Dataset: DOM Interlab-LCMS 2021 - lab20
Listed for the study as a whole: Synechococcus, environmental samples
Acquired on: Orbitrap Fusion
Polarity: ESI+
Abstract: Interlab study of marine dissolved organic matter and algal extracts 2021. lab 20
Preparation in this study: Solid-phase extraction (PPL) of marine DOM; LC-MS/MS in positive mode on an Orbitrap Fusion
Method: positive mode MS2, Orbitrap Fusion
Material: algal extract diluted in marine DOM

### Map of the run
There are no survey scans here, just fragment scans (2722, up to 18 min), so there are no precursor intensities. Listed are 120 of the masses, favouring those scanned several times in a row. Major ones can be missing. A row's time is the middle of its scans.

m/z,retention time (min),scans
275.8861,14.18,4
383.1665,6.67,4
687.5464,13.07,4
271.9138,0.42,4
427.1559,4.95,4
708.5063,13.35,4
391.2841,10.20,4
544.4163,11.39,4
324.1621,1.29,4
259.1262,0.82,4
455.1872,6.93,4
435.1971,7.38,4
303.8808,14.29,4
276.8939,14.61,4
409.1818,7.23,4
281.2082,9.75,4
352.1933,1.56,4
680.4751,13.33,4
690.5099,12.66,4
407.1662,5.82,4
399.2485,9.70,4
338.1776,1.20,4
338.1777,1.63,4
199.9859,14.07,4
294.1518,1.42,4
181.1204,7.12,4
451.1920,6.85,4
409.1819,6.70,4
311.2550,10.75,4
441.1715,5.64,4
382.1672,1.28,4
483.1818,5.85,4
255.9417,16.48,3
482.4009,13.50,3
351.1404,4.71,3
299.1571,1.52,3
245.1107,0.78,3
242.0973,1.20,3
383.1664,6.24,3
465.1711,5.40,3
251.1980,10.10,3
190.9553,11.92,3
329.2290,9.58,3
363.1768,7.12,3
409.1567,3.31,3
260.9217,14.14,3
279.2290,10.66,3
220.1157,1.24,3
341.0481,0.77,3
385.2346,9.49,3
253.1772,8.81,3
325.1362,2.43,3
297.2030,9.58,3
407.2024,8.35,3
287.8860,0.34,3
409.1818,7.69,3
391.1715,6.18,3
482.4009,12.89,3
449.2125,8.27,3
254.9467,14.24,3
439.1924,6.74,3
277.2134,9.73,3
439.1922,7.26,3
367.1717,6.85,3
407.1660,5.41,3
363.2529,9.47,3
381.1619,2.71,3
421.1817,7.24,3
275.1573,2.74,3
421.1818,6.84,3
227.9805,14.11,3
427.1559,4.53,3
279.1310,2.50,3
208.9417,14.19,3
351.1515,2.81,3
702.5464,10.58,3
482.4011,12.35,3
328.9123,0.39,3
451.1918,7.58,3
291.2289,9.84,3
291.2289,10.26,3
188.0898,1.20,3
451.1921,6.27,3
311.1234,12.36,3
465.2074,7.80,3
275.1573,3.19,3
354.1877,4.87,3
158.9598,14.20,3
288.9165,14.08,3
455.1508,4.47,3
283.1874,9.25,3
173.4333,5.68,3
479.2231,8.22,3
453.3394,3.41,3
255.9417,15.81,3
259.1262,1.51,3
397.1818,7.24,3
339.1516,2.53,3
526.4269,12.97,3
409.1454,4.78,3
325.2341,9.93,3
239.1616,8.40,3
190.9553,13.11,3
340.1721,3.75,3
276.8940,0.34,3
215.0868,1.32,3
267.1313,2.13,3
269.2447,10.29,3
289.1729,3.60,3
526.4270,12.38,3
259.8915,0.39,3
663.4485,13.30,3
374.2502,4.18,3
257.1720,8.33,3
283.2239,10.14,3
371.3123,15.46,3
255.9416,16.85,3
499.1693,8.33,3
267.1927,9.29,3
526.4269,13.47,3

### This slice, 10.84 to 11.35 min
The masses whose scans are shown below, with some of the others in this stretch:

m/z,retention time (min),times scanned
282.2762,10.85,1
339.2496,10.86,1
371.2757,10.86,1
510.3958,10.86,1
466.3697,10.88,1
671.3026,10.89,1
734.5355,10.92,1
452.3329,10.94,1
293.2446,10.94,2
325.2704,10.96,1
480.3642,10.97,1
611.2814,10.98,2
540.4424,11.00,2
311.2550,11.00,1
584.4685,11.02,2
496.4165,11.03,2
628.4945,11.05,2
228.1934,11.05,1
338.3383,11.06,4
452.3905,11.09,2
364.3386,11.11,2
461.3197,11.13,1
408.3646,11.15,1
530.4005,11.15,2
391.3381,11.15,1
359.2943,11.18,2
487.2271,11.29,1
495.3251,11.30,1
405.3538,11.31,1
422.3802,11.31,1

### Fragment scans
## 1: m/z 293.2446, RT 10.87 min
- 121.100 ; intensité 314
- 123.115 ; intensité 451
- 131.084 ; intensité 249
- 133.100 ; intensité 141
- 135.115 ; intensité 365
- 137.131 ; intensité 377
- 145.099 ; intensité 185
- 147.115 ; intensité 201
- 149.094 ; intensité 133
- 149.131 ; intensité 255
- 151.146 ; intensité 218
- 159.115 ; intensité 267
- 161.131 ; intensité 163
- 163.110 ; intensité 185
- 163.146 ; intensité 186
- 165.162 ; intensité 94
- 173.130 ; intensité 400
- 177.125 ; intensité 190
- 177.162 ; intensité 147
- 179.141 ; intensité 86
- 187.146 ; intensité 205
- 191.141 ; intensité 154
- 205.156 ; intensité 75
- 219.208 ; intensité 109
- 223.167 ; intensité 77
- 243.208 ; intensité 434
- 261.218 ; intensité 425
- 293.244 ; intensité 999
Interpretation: Ion formula C19H33O2+; adduct and structure open. Class: Fatty Acyls.
Assigned peaks:
  m/z 121.100 C9H13+ loss of C10H20O2
  m/z 123.115 C9H15+ loss of C10H18O2
  m/z 131.084 C10H11+
  m/z 133.100 C10H13+ loss of C9H20O2
  m/z 135.115 C10H15+ loss of C9H18O2
  m/z 137.131 C10H17+ loss of C9H16O2
  m/z 145.099 C11H13+
  m/z 147.115 C11H15+ loss of C8H18O2
  m/z 149.094 C10H13O+ loss of C9H20O
  m/z 149.131 C11H17+ loss of C8H16O2
  m/z 151.146 C11H19+ loss of C8H14O2
  m/z 159.115 C12H15+
  m/z 161.131 C12H17+ loss of C7H16O2
  m/z 163.110 C11H15O+ loss of C8H18O
  m/z 163.146 C12H19+ loss of C7H14O2
  m/z 165.162 C12H21+ loss of C7H12O2
  m/z 177.125 C12H17O+ loss of C7H16O
  m/z 177.162 C13H21+ loss of C6H12O2
  m/z 179.141 C12H19O+ loss of C7H14O
  m/z 191.141 C13H19O+ loss of C6H14O
  m/z 205.156 C14H21O+ loss of C5H12O
  m/z 219.208 C16H27+ loss of C3H6O2
  m/z 223.167 C14H23O2+ loss of C5H10
  m/z 243.208 C18H27+
  m/z 261.218 C18H29O+ loss of CH4O
  m/z 293.244 C19H33O2+ (precursor)

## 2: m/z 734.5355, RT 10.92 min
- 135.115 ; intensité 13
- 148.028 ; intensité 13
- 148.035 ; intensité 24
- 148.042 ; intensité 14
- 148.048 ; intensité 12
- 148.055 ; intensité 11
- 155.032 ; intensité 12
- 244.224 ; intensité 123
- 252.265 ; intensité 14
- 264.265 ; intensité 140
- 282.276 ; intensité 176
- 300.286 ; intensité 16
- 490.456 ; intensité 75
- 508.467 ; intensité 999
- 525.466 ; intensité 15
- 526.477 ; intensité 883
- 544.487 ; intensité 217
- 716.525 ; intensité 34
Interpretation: Formula candidates: C39H76NO11+ 0.74. Top candidate: [M+H]+ of C39H75NO11. If C39H76NO11+: peaks explained: 544.487 C32H66NO5+, 526.477 C32H64NO4+, 508.467 C32H62NO3+, 490.456 C32H60NO2+, 282.276 C18H36NO+, 264.265 C18H34N+, 244.224 C14H30NO2+.

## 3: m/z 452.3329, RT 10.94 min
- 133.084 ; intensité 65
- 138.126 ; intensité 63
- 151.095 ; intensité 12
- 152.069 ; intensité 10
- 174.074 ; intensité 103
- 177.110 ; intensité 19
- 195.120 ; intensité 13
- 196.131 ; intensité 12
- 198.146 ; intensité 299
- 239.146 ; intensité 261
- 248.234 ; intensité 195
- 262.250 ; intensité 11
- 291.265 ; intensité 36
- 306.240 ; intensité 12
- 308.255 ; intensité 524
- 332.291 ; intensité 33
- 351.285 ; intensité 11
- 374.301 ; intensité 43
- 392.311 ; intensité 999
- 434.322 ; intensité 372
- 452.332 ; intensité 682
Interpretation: C26H46NO5+; most likely C26H45NO5 as [M+H]+. No structure assigned.
Assigned peaks:
  m/z 138.126 C9H16N+
  m/z 174.074 C7H12NO4+
  m/z 198.146 C11H20NO2+
  m/z 248.234 C17H30N+
  m/z 308.255 C19H34NO2+ loss of C7H12O3
  m/z 374.301 C24H40NO2+ loss of C2H6O3
  m/z 392.311 C24H42NO3+ loss of C2H4O2
  m/z 434.322 C26H44NO4+ loss of H2O
  m/z 452.332 C26H46NO5+ (precursor)

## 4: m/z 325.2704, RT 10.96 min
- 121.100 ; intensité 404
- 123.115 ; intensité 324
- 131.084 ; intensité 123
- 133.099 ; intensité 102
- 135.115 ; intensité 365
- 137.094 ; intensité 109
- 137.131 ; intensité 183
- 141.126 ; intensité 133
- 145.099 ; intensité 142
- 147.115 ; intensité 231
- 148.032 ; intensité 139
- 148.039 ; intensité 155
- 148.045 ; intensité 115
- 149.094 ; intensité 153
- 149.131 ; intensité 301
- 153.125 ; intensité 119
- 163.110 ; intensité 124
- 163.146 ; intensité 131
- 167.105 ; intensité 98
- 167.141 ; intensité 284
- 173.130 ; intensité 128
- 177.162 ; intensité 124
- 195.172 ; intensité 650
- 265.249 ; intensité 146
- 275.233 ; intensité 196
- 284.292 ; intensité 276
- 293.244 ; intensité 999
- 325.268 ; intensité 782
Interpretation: C20H37O3+; most likely C20H36O3 as [M+H]+. No structure assigned.
Assigned peaks:
  m/z 121.100 C9H13+
  m/z 123.115 C9H15+
  m/z 131.084 C10H11+
  m/z 133.099 C10H13+
  m/z 135.115 C10H15+ loss of C10H22O3
  m/z 137.094 C9H13O+ loss of C11H24O2
  m/z 137.131 C10H17+ loss of C10H20O3
  m/z 141.126 C9H17O+ loss of C11H20O2
  m/z 145.099 C11H13+
  m/z 147.115 C11H15+
  m/z 149.094 C10H13O+
  m/z 149.131 C11H17+ loss of C9H20O3
  m/z 153.125 C10H17O+ loss of C10H20O2
  m/z 163.110 C11H15O+
  m/z 163.146 C12H19+ loss of C8H18O3
  m/z 167.105 C10H15O2+ loss of C10H22O
  m/z 167.141 C11H19O+ loss of C9H18O2
  m/z 173.130 C13H17+
  m/z 177.162 C13H21+ loss of C7H16O3
  m/z 195.172 C13H23O+ loss of C7H14O2
  m/z 265.249 C18H33O+ loss of C2H4O2
  m/z 275.233 C19H31O+
  m/z 293.244 C19H33O2+ loss of CH4O
  m/z 325.268 C20H37O3+ (precursor)

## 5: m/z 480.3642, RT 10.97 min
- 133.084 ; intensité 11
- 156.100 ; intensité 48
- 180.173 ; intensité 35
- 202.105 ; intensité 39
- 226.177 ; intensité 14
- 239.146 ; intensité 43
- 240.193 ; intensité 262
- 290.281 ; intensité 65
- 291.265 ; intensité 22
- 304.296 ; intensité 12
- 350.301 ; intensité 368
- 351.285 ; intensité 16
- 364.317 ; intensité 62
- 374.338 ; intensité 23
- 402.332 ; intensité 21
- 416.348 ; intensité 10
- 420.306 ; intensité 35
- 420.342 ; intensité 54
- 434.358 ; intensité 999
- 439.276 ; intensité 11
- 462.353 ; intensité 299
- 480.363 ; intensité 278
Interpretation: Best ion formula, uncertain: C28H50NO5+.
Assigned peaks:
  m/z 156.100 C8H14NO2+
  m/z 240.193 C14H26NO2+
  m/z 290.281 C20H36N+ loss of C8H14O5
  m/z 350.301 C22H40NO2+ loss of C6H10O3
  m/z 364.317 C23H42NO2+ loss of C5H8O3
  m/z 420.342 C26H46NO3+ loss of C2H4O2
  m/z 434.358 C27H48NO3+ loss of CH2O2
  m/z 462.353 C28H48NO4+ loss of H2O
  m/z 480.363 C28H50NO5+ (precursor)

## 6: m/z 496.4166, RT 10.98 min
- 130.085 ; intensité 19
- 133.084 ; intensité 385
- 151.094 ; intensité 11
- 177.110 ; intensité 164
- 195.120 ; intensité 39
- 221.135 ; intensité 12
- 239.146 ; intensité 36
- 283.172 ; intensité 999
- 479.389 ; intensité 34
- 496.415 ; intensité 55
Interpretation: C26H58NO7+; most likely C26H54O7 as [M+NH4]+. No structure assigned. Class: Organooxygen compounds.
Candidates for C26H54O7 [M+NH4]+, with the chance of each:
  3,6,9,12,15,18-Hexaoxadotriacontan-1-ol, CCCCCCCCCCCCCCOCCOCCOCCOCCOCCOCCO: 43%
  CCCCCCCCCCCCC(C)OCCOCCOCCOCCOCCOCCO (in silico): 7%
  none of these: 50%
Assigned peaks:
  m/z 283.172 C12H27O7+
  m/z 496.415 C26H58NO7+ (precursor)

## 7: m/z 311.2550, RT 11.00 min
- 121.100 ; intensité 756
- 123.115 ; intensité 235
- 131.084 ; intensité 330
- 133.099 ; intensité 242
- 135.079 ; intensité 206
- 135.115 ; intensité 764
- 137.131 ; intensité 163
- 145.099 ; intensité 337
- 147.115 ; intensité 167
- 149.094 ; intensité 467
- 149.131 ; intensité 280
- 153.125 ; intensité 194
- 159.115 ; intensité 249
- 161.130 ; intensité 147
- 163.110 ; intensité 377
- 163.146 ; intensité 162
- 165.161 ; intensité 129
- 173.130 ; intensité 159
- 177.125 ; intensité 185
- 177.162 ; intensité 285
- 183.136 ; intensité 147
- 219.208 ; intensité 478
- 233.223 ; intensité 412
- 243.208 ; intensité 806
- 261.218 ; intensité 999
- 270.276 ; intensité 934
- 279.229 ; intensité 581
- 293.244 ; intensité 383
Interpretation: Probably FA 18:2;O methyl ester, C19H34O3, as [M+H]+.
Assigned peaks:
  m/z 121.100 C9H13+ loss of C10H22O3
  m/z 123.115 C9H15+ loss of C10H20O3
  m/z 131.084 C10H11+
  m/z 133.099 C10H13+
  m/z 135.079 C9H11O+
  m/z 135.115 C10H15+ loss of C9H20O3
  m/z 137.131 C10H17+ loss of C9H18O3
  m/z 145.099 C11H13+
  m/z 147.115 C11H15+
  m/z 149.094 C10H13O+
  m/z 149.131 C11H17+ loss of C8H18O3
  m/z 153.125 C10H17O+ loss of C9H18O2
  m/z 159.115 C12H15+
  m/z 161.130 C12H17+
  m/z 163.110 C11H15O+
  m/z 163.146 C12H19+ loss of C7H16O3
  m/z 165.161 C12H21+ loss of C7H14O3
  m/z 177.162 C13H21+ loss of C6H14O3
  m/z 183.136 C11H19O2+ loss of C8H16O
  m/z 219.208 C16H27+ loss of C3H8O3
  m/z 233.223 C17H29+ loss of C2H6O3
  m/z 243.208 C18H27+
  m/z 261.218 C18H29O+
  m/z 279.229 C18H31O2+ loss of CH4O
  m/z 293.244 C19H33O2+ loss of H2O

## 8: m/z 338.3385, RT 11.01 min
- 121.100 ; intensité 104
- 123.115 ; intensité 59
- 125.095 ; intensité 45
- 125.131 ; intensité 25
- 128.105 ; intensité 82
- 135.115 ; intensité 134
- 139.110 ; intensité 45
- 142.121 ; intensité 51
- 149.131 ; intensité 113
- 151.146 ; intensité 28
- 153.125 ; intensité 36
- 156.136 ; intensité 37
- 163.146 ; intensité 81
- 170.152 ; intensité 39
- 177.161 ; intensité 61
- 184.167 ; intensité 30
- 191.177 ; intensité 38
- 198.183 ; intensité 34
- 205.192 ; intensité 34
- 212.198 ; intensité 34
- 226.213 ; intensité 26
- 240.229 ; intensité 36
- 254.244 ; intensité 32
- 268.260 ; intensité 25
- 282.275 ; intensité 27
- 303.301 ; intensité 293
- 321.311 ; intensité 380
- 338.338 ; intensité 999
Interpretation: C22H43NO, seen as [M+H]+: FA 22:1 amide. Class: fatty acid amide.
Assigned peaks:
  m/z 121.100 C9H13+
  m/z 123.115 C9H15+
  m/z 125.131 C9H17+
  m/z 128.105 C7H14NO+
  m/z 135.115 C10H15+
  m/z 139.110 C9H15O+ loss of C13H29N
  m/z 142.121 C8H16NO+ loss of C14H28
  m/z 149.131 C11H17+
  m/z 151.146 C11H19+ loss of C11H25NO
  m/z 153.125 C10H17O+ loss of C12H27N
  m/z 156.136 C9H18NO+ loss of C13H26
  m/z 163.146 C12H19+
  m/z 170.152 C10H20NO+ loss of C12H24
  m/z 177.161 C13H21+
  m/z 184.167 C11H22NO+ loss of C11H22
  m/z 198.183 C12H24NO+ loss of C10H20
  m/z 212.198 C13H26NO+ loss of C9H18
  m/z 226.213 C14H28NO+ loss of C8H16
  m/z 240.229 C15H30NO+ loss of C7H14
  m/z 254.244 C16H32NO+ loss of C6H12
  m/z 268.260 C17H34NO+ loss of C5H10
  m/z 282.275 C18H36NO+ loss of C4H8
  m/z 303.301 C22H39+ loss of H2O + NH3
  m/z 321.311 C22H41O+ loss of NH3
  m/z 338.338 C22H44NO+ (precursor)

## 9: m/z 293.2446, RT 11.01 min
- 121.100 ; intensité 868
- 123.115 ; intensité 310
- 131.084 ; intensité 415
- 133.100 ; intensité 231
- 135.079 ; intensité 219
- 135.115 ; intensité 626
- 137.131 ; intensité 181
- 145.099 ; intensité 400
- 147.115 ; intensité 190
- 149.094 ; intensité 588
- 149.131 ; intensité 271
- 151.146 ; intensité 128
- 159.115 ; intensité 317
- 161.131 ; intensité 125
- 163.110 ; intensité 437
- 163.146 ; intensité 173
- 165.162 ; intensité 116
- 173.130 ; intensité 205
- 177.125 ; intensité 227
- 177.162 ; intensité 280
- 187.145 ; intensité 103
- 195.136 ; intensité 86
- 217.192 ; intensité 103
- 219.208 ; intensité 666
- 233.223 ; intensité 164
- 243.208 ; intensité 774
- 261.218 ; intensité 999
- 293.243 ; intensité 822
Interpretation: Elutes with scan 7, and together they fit one molecule, C19H34O3, as [M+H]+ there and [M+H-H2O]+ here. So this ion is probably C19H33O2+.
Assigned peaks:
  m/z 121.100 C9H13+ loss of C10H20O2
  m/z 123.115 C9H15+ loss of C10H18O2
  m/z 131.084 C10H11+
  m/z 133.100 C10H13+ loss of C9H20O2
  m/z 135.079 C9H11O+ loss of C10H22O
  m/z 135.115 C10H15+ loss of C9H18O2
  m/z 137.131 C10H17+ loss of C9H16O2
  m/z 145.099 C11H13+
  m/z 147.115 C11H15+ loss of C8H18O2
  m/z 149.094 C10H13O+ loss of C9H20O
  m/z 149.131 C11H17+ loss of C8H16O2
  m/z 151.146 C11H19+ loss of C8H14O2
  m/z 159.115 C12H15+
  m/z 161.131 C12H17+ loss of C7H16O2
  m/z 163.110 C11H15O+ loss of C8H18O
  m/z 163.146 C12H19+ loss of C7H14O2
  m/z 165.162 C12H21+ loss of C7H12O2
  m/z 177.125 C12H17O+ loss of C7H16O
  m/z 177.162 C13H21+ loss of C6H12O2
  m/z 195.136 C12H19O2+ loss of C7H14
  m/z 217.192 C16H25+ loss of C3H8O2
  m/z 219.208 C16H27+ loss of C3H6O2
  m/z 233.223 C17H29+ loss of C2H4O2
  m/z 243.208 C18H27+
  m/z 261.218 C18H29O+ loss of CH4O
  m/z 293.243 C19H33O2+ (precursor)

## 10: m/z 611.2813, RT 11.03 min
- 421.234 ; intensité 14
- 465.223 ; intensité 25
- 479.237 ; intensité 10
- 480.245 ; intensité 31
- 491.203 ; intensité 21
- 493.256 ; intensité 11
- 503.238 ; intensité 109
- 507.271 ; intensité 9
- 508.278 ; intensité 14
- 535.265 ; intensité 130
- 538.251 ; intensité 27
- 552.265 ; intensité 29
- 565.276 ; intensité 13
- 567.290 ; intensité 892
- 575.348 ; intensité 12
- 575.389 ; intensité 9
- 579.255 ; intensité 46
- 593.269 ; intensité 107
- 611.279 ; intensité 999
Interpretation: C35H39N4O6+; most likely C35H38N4O6 as [M+H]+. No structure assigned. Class: Tetrapyrroles and derivatives.
Candidates for C35H38N4O6 [M+H]+, with the chance of each:
  CCC1c2cc3[nH]c4c(c3C)C(=O)C(C(=O)O)c4c3nc(cc4[nH]c(cc(n2)C1C)c(C(C)=O)c4C)C(C)C3CCC(=O)OC: 19%
  CCC1c2cc3[nH]c4c(c3C)C(=O)C(C(=O)OC)c4c3nc(cc4[nH]c(cc(n2)C1C)c(C(C)=O)c4C)C(C)C3CCC(=O)O: 4%
  none of these: 77%
Assigned peaks:
  m/z 535.265 C33H35N4O3+ loss of C2H4O3
  m/z 567.290 C34H39N4O4+ loss of CO2
  m/z 579.255 C34H35N4O5+ loss of CH4O
  m/z 593.269 C35H37N4O5+ loss of H2O
  m/z 611.279 C35H39N4O6+ (precursor)

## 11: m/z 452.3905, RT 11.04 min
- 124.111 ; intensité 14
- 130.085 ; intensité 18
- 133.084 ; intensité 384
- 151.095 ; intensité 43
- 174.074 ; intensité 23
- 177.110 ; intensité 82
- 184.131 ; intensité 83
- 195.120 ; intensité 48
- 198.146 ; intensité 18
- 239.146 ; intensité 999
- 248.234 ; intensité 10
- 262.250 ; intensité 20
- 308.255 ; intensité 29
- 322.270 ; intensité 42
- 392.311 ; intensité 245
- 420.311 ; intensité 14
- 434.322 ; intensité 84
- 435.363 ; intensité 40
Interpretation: C24H54NO6+; most likely C24H50O6 as [M+NH4]+. No structure assigned. Class: Organooxygen compounds.
Candidates for C24H50O6 [M+NH4]+, with the chance of each:
  CCCCCCCCCCCCCCOCCOCCOCCOCCOCCO: 43%
  CCCCCCCCCCCCC(C)OCCOCCOCCOCCOCCO (in silico): 5%
  none of these: 52%
Assigned peaks:
  m/z 151.095 C6H15O4+
  m/z 184.131 C10H18NO2+
  m/z 195.120 C8H19O5+
  m/z 239.146 C10H23O6+

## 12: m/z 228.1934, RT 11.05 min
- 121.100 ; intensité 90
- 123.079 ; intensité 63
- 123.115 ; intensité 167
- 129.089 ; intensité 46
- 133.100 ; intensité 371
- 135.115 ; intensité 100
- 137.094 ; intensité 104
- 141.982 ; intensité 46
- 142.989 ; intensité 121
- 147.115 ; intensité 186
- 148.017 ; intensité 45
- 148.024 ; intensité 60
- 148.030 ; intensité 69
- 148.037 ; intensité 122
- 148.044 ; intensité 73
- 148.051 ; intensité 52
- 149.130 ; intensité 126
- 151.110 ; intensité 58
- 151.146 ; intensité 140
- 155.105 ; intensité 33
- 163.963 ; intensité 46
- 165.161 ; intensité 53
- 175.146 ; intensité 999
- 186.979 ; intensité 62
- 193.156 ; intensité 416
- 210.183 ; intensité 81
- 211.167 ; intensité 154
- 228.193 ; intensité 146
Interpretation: Ion formula C13H26NO2+; adduct and structure open.
Assigned peaks:
  m/z 121.100 C9H13+
  m/z 123.079 C8H11O+
  m/z 123.115 C9H15+ loss of C4H11NO2
  m/z 129.089 C7H13O2+ loss of C6H13N
  m/z 133.100 C10H13+
  m/z 135.115 C10H15+
  m/z 147.115 C11H15+
  m/z 149.130 C11H17+
  m/z 151.110 C10H15O+
  m/z 151.146 C11H19+ loss of C2H7NO2
  m/z 165.161 C12H21+ loss of CH5NO2
  m/z 175.146 C13H19+ loss of 2 H2O + NH3
  m/z 193.156 C13H21O+ loss of H2O + NH3
  m/z 210.183 C13H24NO+ loss of H2O
  m/z 211.167 C13H23O2+ loss of NH3
  m/z 228.193 C13H26NO2+ (precursor)

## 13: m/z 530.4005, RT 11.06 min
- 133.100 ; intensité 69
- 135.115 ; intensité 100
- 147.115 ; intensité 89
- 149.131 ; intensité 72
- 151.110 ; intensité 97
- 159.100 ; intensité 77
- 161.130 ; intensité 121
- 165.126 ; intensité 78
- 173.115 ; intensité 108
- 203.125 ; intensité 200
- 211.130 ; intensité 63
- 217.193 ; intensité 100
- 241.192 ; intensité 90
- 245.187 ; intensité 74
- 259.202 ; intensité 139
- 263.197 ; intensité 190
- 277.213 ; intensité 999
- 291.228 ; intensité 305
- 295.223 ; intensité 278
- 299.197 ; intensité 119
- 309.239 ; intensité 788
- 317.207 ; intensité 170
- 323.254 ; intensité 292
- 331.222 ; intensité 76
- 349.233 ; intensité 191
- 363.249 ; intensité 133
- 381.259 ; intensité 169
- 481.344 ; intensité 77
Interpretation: Formula candidates: C29H56NO7+ 0.50. If C29H56NO7+: peaks explained: 323.254 C20H35O3+, 309.239 C19H33O3+, 295.223 C18H31O3+, 291.228 C19H31O2+, 277.213 C18H29O2+, 263.197 C17H27O2+, 259.202 C18H27O+, 245.187 C17H25O+, 241.192 C18H25+, 217.193 C16H25+, 211.130 C12H19O3+, 203.125 C10H19O4+, 173.115 C9H17O3+, 165.126 C11H17O+, 161.130 C12H17+, 159.100 C8H15O3+, 151.110 C10H15O+, 149.131 C11H17+, 147.115 C11H15+, 135.115 C10H15+, 133.100 C10H13+.

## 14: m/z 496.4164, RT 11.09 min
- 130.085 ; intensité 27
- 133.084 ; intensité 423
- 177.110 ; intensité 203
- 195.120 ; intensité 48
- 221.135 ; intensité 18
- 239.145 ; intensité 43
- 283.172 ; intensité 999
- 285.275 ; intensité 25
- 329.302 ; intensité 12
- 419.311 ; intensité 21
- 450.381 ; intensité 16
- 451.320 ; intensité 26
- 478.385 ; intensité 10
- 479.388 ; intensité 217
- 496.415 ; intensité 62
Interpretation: C26H58NO7+; most likely C26H54O7 as [M+NH4]+. No structure assigned. Class: Organooxygen compounds.
Assigned peaks:
  m/z 195.120 C8H19O5+
  m/z 239.145 C10H23O6+
  m/z 283.172 C12H27O7+
  m/z 479.388 C26H55O7+ loss of NH3
  m/z 496.415 C26H58NO7+ (precursor)

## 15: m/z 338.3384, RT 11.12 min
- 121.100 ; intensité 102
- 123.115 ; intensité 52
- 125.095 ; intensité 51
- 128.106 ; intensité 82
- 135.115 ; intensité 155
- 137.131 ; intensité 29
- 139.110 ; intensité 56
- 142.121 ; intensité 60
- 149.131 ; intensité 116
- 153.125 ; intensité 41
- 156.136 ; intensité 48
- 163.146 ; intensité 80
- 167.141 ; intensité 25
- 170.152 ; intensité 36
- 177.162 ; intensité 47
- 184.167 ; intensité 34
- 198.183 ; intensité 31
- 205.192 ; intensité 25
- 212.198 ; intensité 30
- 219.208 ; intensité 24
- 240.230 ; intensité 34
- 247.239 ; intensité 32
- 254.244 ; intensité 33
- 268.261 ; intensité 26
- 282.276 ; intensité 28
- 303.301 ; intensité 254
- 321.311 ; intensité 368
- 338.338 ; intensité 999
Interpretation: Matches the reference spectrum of FA 22:1 amide: C22H43NO, ion [M+H]+. Compound class: fatty acid amide.
Assigned peaks:
  m/z 121.100 C9H13+
  m/z 123.115 C9H15+
  m/z 128.106 C7H14NO+
  m/z 135.115 C10H15+
  m/z 137.131 C10H17+
  m/z 139.110 C9H15O+ loss of C13H29N
  m/z 142.121 C8H16NO+ loss of C14H28
  m/z 149.131 C11H17+
  m/z 153.125 C10H17O+ loss of C12H27N
  m/z 156.136 C9H18NO+ loss of C13H26
  m/z 163.146 C12H19+
  m/z 167.141 C11H19O+ loss of C11H25N
  m/z 170.152 C10H20NO+ loss of C12H24
  m/z 177.162 C13H21+
  m/z 184.167 C11H22NO+ loss of C11H22
  m/z 198.183 C12H24NO+ loss of C10H20
  m/z 212.198 C13H26NO+ loss of C9H18
  m/z 240.230 C15H30NO+ loss of C7H14
  m/z 268.261 C17H34NO+ loss of C5H10
  m/z 282.276 C18H36NO+ loss of C4H8
  m/z 303.301 C22H39+ loss of H2O + NH3
  m/z 321.311 C22H41O+ loss of NH3
  m/z 338.338 C22H44NO+ (precursor)

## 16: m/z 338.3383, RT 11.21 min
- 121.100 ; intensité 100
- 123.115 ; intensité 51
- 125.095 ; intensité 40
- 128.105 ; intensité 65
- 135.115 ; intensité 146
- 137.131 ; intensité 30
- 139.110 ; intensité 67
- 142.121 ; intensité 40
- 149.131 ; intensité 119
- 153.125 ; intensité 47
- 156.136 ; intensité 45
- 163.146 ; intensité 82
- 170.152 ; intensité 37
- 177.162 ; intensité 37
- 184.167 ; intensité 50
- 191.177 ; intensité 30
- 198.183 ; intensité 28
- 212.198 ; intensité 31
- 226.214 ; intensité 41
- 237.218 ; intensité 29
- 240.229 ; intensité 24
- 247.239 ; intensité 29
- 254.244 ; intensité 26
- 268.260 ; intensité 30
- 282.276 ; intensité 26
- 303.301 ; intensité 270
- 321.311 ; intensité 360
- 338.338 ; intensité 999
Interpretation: A weak lead: FA 22:1 amide, C22H43NO, [M+H]+.
Assigned peaks:
  m/z 121.100 C9H13+
  m/z 123.115 C9H15+
  m/z 125.095 C8H13O+
  m/z 128.105 C7H14NO+
  m/z 135.115 C10H15+
  m/z 137.131 C10H17+
  m/z 139.110 C9H15O+ loss of C13H29N
  m/z 142.121 C8H16NO+ loss of C14H28
  m/z 149.131 C11H17+
  m/z 153.125 C10H17O+ loss of C12H27N
  m/z 156.136 C9H18NO+ loss of C13H26
  m/z 163.146 C12H19+
  m/z 170.152 C10H20NO+ loss of C12H24
  m/z 177.162 C13H21+
  m/z 184.167 C11H22NO+ loss of C11H22
  m/z 198.183 C12H24NO+ loss of C10H20
  m/z 212.198 C13H26NO+ loss of C9H18
  m/z 226.214 C14H28NO+ loss of C8H16
  m/z 237.218 C16H29O+ loss of C6H15N
  m/z 240.229 C15H30NO+ loss of C7H14
  m/z 254.244 C16H32NO+ loss of C6H12
  m/z 268.260 C17H34NO+ loss of C5H10
  m/z 282.276 C18H36NO+ loss of C4H8
  m/z 303.301 C22H39+ loss of H2O + NH3
  m/z 321.311 C22H41O+ loss of NH3
  m/z 338.338 C22H44NO+ (precursor)

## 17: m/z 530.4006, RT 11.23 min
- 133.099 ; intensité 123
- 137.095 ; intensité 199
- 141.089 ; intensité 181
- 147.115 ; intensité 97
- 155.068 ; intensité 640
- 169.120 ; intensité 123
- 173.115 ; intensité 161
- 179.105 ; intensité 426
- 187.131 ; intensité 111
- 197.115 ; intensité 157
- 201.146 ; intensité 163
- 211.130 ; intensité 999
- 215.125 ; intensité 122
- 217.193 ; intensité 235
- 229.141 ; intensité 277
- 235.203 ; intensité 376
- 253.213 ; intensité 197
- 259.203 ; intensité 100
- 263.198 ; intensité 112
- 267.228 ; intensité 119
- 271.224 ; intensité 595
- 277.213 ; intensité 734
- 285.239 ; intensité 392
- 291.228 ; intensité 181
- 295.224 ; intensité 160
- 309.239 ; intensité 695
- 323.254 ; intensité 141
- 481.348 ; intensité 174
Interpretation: Best ion formula, uncertain: C29H56NO7+. A better scan would help confirm this.
Assigned peaks:
  m/z 133.099 C10H13+
  m/z 137.095 C9H13O+
  m/z 141.089 C8H13O2+
  m/z 147.115 C11H15+
  m/z 155.068 C8H11O3+
  m/z 169.120 C10H17O2+
  m/z 173.115 C9H17O3+
  m/z 179.105 C11H15O2+
  m/z 187.131 C10H19O3+
  m/z 197.115 C11H17O3+
  m/z 201.146 C11H21O3+
  m/z 211.130 C12H19O3+
  m/z 215.125 C11H19O4+
  m/z 217.193 C16H25+
  m/z 229.141 C12H21O4+
  m/z 235.203 C16H27O+
  m/z 253.213 C16H29O2+
  m/z 259.203 C18H27O+
  m/z 263.198 C17H27O2+
  m/z 267.228 C17H31O2+
  m/z 271.224 C16H31O3+
  m/z 277.213 C18H29O2+
  m/z 285.239 C17H33O3+
  m/z 291.228 C19H31O2+
  m/z 295.224 C18H31O3+
  m/z 309.239 C19H33O3+
  m/z 323.254 C20H35O3+
  m/z 481.348 C28H49O6+

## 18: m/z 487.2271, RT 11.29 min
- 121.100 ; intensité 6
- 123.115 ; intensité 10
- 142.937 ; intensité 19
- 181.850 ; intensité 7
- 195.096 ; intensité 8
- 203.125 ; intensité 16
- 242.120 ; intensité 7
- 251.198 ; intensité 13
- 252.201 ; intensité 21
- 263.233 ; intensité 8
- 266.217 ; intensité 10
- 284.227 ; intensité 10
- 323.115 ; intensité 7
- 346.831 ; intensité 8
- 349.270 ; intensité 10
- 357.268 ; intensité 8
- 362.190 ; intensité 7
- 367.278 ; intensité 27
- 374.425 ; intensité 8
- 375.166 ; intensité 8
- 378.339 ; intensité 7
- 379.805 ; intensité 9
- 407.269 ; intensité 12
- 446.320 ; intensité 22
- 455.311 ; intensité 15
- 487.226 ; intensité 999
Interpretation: By mass alone: 123.115 C9H15+, 121.100 C9H13+.

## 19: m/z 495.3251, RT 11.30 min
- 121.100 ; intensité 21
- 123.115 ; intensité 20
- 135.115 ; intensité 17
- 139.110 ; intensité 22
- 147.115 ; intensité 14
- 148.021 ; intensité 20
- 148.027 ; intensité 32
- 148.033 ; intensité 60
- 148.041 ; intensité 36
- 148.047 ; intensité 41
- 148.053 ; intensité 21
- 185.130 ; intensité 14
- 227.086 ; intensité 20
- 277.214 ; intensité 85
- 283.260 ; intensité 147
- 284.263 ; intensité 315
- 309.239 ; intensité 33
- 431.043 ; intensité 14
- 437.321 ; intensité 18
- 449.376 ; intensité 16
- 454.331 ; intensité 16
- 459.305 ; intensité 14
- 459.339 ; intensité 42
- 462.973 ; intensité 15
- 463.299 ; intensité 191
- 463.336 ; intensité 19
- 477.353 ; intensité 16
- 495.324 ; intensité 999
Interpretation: Precursor loses CH4O to 463.299. By mass alone: 139.110 C9H15O+, 135.115 C10H15+, 123.115 C9H15+, 121.100 C9H13+.

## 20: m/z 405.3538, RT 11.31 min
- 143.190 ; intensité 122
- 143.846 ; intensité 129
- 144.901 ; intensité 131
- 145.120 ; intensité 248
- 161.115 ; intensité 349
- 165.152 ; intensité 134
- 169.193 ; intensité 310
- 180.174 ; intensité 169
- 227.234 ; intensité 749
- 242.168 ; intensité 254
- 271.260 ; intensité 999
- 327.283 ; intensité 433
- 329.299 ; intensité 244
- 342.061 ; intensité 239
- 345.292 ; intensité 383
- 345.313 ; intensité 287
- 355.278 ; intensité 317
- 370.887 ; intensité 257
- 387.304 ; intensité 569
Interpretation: By mass alone: 169.193 C12H25+, 161.115 C8H17O3+.

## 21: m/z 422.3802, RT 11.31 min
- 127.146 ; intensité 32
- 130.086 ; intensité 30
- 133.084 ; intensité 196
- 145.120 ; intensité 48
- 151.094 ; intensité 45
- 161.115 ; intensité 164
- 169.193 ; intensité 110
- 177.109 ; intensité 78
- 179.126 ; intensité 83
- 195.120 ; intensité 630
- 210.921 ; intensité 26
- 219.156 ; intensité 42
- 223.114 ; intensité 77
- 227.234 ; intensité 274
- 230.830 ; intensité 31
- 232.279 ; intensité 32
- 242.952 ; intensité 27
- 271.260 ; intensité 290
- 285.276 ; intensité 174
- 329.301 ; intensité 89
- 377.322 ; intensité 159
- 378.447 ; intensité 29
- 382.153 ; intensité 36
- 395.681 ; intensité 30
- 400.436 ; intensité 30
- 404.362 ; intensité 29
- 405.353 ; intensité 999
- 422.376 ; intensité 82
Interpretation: Best ion formula, uncertain: C23H52NO5+.
Candidates for C23H48O5 [M+NH4]+, with the chance of each:
  2-[2-[2-(2-pentadecoxyethoxy)ethoxy]ethoxy]ethanol, CCCCCCCCCCCCCCCOCCOCCOCCOCCO: 38%
  none of these: 62%
Assigned peaks:
  m/z 145.120 C8H17O2+
  m/z 151.094 C6H15O4+
  m/z 161.115 C8H17O3+
  m/z 169.193 C12H25+
  m/z 179.126 C8H19O4+
  m/z 195.120 C8H19O5+
  m/z 219.156 C11H23O4+
  m/z 227.234 C15H31O+
  m/z 329.301 C20H41O3+
  m/z 377.322 C21H45O5+ loss of C2H7N
  m/z 405.353 C23H49O5+ loss of NH3
  m/z 422.376 C23H52NO5+ (precursor)

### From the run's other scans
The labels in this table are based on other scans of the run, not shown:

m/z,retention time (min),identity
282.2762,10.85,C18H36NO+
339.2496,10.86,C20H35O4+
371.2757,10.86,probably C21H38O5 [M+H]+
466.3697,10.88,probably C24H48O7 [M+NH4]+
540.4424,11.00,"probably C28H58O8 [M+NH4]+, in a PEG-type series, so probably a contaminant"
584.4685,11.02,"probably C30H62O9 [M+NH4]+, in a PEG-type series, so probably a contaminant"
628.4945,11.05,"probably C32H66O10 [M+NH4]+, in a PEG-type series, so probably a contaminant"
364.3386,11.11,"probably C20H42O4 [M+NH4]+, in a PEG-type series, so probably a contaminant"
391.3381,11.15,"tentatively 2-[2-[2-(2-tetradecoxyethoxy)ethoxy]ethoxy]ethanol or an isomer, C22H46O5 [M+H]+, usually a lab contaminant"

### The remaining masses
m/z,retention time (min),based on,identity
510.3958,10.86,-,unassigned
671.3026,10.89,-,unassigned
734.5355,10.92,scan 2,unassigned
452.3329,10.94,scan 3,probably C26H45NO5 [M+H]+
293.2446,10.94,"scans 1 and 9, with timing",probably [M+H-H2O]+ of the molecule that gives 311.2550 (likely FA 18:2;O methyl ester)
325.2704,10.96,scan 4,probably C20H36O3 [M+H]+
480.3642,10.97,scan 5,tentatively C28H50NO5+
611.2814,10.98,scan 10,probably C35H38N4O6 [M+H]+
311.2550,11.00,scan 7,"likely FA 18:2;O methyl ester, C19H34O3 [M+H]+"
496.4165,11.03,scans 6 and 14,"probably C26H54O7 [M+NH4]+, in a PEG-type series, so probably a contaminant"
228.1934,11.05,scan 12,C13H26NO2+
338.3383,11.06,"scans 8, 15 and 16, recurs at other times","putatively FA 22:1 amide, C22H43NO [M+H]+, usually a lab contaminant (perhaps background, or a peak's tail)"
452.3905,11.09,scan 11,"probably C24H50O6 [M+NH4]+, in a PEG-type series, so probably a contaminant"
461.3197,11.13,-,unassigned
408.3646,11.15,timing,"probably [M+NH4]+ of the molecule that gives 391.3381 (C22H46O5), usually a lab contaminant"
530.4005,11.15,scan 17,tentatively C29H56NO7+
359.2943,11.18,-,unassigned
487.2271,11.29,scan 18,unassigned
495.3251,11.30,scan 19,unassigned
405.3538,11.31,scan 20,unassigned
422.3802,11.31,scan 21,tentatively C23H52NO5+

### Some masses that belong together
- At 11.00 min, 2 masses probably come from one molecule, likely FA 18:2;O methyl ester (C19H34O3): 311.2550 [M+H]+ and 293.2446 [M+H-H2O]+.
- At 11.15 min, 2 masses probably come from one molecule, tentatively 2-[2-[2-(2-tetradecoxyethoxy)ethoxy]ethoxy]ethanol or an isomer (C22H46O5), usually a lab contaminant: 391.3381 [M+H]+ and 408.3646 [M+NH4]+.